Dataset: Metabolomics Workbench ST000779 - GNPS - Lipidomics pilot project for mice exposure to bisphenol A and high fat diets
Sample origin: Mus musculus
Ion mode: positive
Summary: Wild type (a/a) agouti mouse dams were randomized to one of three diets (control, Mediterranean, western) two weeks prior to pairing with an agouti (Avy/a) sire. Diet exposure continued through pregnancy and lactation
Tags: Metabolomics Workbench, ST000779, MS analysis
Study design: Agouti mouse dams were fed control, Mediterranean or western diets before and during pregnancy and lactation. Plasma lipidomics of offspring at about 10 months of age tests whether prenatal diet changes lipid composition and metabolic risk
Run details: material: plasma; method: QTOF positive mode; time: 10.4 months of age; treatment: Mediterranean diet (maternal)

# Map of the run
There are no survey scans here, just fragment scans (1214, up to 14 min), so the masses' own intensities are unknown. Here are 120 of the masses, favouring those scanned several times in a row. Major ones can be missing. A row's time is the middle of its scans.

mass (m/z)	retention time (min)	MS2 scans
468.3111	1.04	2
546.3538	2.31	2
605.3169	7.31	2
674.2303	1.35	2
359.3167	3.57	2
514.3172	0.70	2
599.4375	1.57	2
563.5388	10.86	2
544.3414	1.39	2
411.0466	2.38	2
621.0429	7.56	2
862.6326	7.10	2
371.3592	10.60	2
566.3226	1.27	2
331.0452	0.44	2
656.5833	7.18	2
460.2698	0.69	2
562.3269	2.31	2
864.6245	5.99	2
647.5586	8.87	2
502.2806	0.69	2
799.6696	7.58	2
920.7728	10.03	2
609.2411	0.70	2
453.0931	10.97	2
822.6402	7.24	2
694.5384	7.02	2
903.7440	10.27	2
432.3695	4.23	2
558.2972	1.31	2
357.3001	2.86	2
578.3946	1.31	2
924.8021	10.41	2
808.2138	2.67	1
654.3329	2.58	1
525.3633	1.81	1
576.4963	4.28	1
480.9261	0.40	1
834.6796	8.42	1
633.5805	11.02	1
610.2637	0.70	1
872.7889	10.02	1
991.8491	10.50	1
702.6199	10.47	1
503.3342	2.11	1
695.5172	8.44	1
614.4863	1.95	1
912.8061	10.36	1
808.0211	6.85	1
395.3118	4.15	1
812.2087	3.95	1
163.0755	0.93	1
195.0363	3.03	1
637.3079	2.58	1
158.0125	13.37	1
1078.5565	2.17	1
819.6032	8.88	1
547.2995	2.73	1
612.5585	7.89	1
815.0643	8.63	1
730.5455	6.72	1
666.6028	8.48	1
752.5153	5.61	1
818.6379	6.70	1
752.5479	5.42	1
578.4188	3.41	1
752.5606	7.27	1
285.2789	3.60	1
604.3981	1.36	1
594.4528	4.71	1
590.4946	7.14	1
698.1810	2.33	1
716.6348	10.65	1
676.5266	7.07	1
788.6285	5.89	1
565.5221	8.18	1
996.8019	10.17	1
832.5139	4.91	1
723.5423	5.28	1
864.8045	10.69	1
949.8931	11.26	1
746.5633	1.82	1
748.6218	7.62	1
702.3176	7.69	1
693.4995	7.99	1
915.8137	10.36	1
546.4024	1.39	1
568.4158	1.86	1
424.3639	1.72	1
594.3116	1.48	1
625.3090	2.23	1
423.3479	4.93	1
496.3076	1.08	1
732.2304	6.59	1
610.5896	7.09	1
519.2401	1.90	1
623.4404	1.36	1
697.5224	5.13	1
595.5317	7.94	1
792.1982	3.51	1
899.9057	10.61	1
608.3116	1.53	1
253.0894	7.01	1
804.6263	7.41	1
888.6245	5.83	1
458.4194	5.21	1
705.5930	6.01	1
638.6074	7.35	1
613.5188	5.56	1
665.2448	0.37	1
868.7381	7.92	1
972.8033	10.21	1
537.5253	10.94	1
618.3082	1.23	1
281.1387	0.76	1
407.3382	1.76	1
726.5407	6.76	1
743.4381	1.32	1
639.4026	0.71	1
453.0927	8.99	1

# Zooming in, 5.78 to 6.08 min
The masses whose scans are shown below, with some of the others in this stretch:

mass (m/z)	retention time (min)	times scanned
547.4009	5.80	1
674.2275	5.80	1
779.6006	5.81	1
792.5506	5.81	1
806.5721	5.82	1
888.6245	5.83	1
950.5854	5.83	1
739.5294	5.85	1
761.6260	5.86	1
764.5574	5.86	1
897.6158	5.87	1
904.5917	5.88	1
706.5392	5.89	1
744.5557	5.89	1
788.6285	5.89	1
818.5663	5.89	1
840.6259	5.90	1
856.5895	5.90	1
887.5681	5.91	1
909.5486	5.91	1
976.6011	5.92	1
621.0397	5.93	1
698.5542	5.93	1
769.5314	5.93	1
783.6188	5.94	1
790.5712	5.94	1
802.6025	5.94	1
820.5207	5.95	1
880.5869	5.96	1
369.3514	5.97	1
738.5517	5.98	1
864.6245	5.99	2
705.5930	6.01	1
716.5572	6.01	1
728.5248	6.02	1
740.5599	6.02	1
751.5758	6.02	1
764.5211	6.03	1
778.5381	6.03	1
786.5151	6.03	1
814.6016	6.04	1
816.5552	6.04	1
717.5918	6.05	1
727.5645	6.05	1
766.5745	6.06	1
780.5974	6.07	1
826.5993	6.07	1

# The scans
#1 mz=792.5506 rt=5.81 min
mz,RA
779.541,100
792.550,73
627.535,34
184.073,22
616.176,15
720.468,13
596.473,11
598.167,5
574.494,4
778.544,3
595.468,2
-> Tentative composition C45H79NO8P+. This scan alone may not settle the call.

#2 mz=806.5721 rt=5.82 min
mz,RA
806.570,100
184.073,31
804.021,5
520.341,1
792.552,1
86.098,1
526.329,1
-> PC 38:6, C46H80NO8P, [M+H]+; phosphatidylcholine by its class-specific fragments.
Fragment ions: m/z 184.073 C5H15NO4P+; m/z 520.341 C26H51NO7P+; m/z 806.570 C46H81NO8P+ precursor

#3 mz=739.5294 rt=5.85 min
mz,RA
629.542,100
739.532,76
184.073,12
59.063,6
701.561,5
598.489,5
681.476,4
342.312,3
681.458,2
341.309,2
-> Tentative composition C42H76O8P+. Another ion of the same compound would help confirm this. (p = 0.55)

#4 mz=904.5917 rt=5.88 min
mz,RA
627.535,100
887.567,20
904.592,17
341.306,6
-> Level 3: PI 38:4 | C47H83O13P | [M+NH4]+.
Fragment ions: m/z 341.306 C21H41O3+; m/z 627.535 C41H71O4+; m/z 887.567 C47H84O13P+; m/z 904.592 C47H87NO13P+ precursor

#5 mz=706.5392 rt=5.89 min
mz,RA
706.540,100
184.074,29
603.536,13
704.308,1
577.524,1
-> C38H77NO8P+; most likely C38H76NO8P as [M+H]+. No structure assigned. (p = 0.81). Class: Glycerophospholipids.
Fragment ions: m/z 184.074 C5H15NO4P+; m/z 706.540 C38H77NO8P+ precursor

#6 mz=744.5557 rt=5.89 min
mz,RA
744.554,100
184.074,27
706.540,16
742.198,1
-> C41H79NO8P+; most likely C41H78NO8P as [M+H]+. No structure assigned. (p = 0.81). Class: Glycerophospholipids.
Fragment ions: m/z 184.074 C5H15NO4P+; m/z 706.540 C38H77NO8P+; m/z 744.554 C41H79NO8P+ precursor

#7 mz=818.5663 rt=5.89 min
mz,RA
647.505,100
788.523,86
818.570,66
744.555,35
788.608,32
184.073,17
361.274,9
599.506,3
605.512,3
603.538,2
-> C47H81NO8P+; most likely C47H80NO8P as [M+H]+. No structure assigned. This scan alone may not settle the call. (p = 0.74).
Fragment ions: m/z 184.073 C5H15NO4P+; m/z 361.274 C23H37O3+; m/z 788.523 C45H75NO8P+; m/z 818.570 C47H81NO8P+ precursor

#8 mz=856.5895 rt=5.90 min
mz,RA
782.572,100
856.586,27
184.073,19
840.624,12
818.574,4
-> Tentative composition C50H83NO8P+. This scan alone may not settle the call.

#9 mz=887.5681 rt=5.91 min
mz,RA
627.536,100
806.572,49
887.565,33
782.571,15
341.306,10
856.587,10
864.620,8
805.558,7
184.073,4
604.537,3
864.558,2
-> Appears at about the same time as scan 4, and the two masses fit one molecule, C47H83O13P, as [M+NH4]+ there and [M+H]+ here. Tentatively the lipid PI 38:4 (C47H83O13P, [M+H]+). This scan alone may not settle the call. (p = 0.53).
Fragment ions: m/z 341.306 C21H41O3+; m/z 627.536 C41H71O4+; m/z 805.558 C43H82O11P+; m/z 887.565 C47H84O13P+ precursor

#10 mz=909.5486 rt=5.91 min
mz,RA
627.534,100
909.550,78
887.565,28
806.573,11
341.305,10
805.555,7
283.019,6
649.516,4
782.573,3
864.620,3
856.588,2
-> Appears at about the same time as scan 4, and the two masses fit one molecule, C47H83O13P, as [M+NH4]+ there and [M+Na]+ here. [M+Na]+ of PI 38:4, C47H83O13P. Another ion of the same compound would help confirm this. (p = 0.92).
Fragment ions: m/z 283.019 C6H13NaO9P+; m/z 341.305 C21H41O3+; m/z 909.550 C47H83NaO13P+ precursor

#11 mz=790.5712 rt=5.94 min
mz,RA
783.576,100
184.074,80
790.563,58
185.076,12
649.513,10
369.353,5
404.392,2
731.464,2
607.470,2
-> [M+H]+ of PC O-38:7, C46H80NO7P (rule-based lipid annotation).
Fragment ions: m/z 184.074 C5H15NO4P+; m/z 369.353 C27H45+

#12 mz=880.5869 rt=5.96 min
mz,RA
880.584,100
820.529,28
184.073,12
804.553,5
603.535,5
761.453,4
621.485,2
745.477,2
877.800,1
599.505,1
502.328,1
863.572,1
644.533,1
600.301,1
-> Tentatively the lipid PC 44:11 (C52H82NO8P, [M+H]+). This scan alone may not settle the call. (p = 0.70).
Fragment ions: m/z 184.073 C5H15NO4P+; m/z 603.535 C39H71O4+; m/z 804.553 C46H79NO8P+; m/z 820.529 C49H75NO7P+; m/z 880.584 C52H83NO8P+ precursor

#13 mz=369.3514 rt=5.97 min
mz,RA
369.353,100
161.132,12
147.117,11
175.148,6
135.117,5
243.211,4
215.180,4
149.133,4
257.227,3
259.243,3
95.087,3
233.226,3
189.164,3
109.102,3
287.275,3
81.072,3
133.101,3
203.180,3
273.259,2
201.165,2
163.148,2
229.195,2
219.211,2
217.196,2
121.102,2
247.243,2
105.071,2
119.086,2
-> Ion formula C27H45+; adduct and structure open. (p = 1.00). Class: Steroids and steroid derivatives.
Fragment ions: m/z 105.071 C8H9+; m/z 109.102 C8H13+; m/z 119.086 C9H11+; m/z 121.102 C9H13+; m/z 133.101 C10H13+; m/z 135.117 C10H15+; m/z 147.117 C11H15+; m/z 149.133 C11H17+; m/z 161.132 C12H17+; m/z 163.148 C12H19+; m/z 175.148 C13H19+; m/z 189.164 C14H21+; m/z 201.165 C15H21+; m/z 203.180 C15H23+; m/z 215.180 C16H23+; m/z 217.196 C16H25+; m/z 219.211 C16H27+; m/z 229.195 C17H25+; m/z 233.226 C17H29+; m/z 243.211 C18H27+; m/z 247.243 C18H31+; m/z 257.227 C19H29+; m/z 259.243 C19H31+; m/z 273.259 C20H33+; m/z 287.275 C21H35+; m/z 369.353 C27H45+ precursor

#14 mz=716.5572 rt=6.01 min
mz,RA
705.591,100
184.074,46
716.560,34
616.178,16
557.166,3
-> Tentative composition C40H79NO7P+. Much of the strong signal is not assigned to this ion.

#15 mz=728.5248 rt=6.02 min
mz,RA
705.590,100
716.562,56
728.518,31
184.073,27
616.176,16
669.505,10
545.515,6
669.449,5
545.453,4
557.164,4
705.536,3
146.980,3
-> Tentative composition C40H75NO8P+. Much of the strong signal is not assigned to this ion.

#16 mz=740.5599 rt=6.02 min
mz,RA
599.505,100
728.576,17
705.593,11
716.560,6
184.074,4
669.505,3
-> Tentative composition C42H79NO7P+. This scan alone may not settle the call. (p = 0.88).
Fragment ions: m/z 184.074 C5H15NO4P+; m/z 599.505 C39H67O4+

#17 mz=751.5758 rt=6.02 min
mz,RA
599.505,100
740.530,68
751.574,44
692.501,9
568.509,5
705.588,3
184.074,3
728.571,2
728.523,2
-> Ion formula C41H81N2NaO6P+; adduct and structure open.

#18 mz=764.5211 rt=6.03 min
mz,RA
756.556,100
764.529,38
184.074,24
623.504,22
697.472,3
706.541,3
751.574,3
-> Ion formula C43H75NO8P+; adduct and structure open. Much of the strong signal is not assigned to this ion.

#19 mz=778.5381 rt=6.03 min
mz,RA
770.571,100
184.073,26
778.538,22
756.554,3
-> Tentative composition C42H78NNaO8P+. Much of the strong signal is not assigned to this ion.

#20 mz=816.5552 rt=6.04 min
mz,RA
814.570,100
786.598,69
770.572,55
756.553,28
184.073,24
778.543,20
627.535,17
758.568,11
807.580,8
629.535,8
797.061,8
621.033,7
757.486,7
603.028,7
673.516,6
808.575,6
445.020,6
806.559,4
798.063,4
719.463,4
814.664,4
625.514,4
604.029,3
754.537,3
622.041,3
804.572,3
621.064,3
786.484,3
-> Tentative composition C47H79NO8P+.

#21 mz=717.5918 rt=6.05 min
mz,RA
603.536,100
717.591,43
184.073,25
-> Tentative composition C40H82N2O6P+.

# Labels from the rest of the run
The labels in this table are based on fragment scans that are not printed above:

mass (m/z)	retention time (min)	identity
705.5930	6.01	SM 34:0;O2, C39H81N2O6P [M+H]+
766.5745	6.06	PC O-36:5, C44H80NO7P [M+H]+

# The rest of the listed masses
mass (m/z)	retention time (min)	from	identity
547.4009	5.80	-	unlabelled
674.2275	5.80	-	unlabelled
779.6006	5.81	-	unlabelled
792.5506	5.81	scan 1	tentatively C45H79NO8P+
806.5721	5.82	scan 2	PC 38:6, C46H80NO8P [M+H]+
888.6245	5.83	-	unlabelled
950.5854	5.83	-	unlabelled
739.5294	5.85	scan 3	tentatively C42H76O8P+
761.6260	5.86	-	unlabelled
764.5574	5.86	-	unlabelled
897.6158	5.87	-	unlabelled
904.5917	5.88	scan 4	PI 38:4, C47H83O13P [M+NH4]+
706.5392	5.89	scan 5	probably C38H76NO8P [M+H]+
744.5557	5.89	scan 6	probably C41H78NO8P [M+H]+
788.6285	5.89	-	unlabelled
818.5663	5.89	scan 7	probably C47H80NO8P [M+H]+
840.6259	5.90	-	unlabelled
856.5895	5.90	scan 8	tentatively C50H83NO8P+
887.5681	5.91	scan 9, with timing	probably [M+H]+ of the molecule that gives 904.5917 (PI 38:4)
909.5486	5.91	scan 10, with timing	probably [M+Na]+ of the molecule that gives 904.5917 (PI 38:4)
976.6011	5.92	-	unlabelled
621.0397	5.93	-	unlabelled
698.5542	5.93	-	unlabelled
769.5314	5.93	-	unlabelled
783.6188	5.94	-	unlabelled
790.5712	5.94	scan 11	PC O-38:7, C46H80NO7P [M+H]+
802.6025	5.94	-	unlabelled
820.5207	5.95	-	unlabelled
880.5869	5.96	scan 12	tentatively PC 44:11, C52H82NO8P [M+H]+
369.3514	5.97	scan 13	C27H45+
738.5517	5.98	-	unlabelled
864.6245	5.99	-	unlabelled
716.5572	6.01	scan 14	tentatively C40H79NO7P+ (the spectrum may be mixed)
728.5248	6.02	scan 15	tentatively C40H75NO8P+ (the spectrum may be mixed)
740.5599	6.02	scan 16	tentatively C42H79NO7P+
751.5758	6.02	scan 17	probably C41H81N2NaO6P+
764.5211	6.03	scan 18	probably C43H75NO8P+ (the spectrum may be mixed)
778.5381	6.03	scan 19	tentatively C42H78NNaO8P+ (the spectrum may be mixed)
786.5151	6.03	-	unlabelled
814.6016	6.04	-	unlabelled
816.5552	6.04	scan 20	tentatively C47H79NO8P+
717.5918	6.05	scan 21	tentatively C40H82N2O6P+
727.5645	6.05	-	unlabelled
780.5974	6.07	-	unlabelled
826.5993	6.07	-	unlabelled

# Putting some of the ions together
- At 5.88 min, 3 masses probably come from one molecule, PI 38:4 (C47H83O13P): 904.5917 [M+NH4]+, 887.5681 [M+H]+ and 909.5486 [M+Na]+.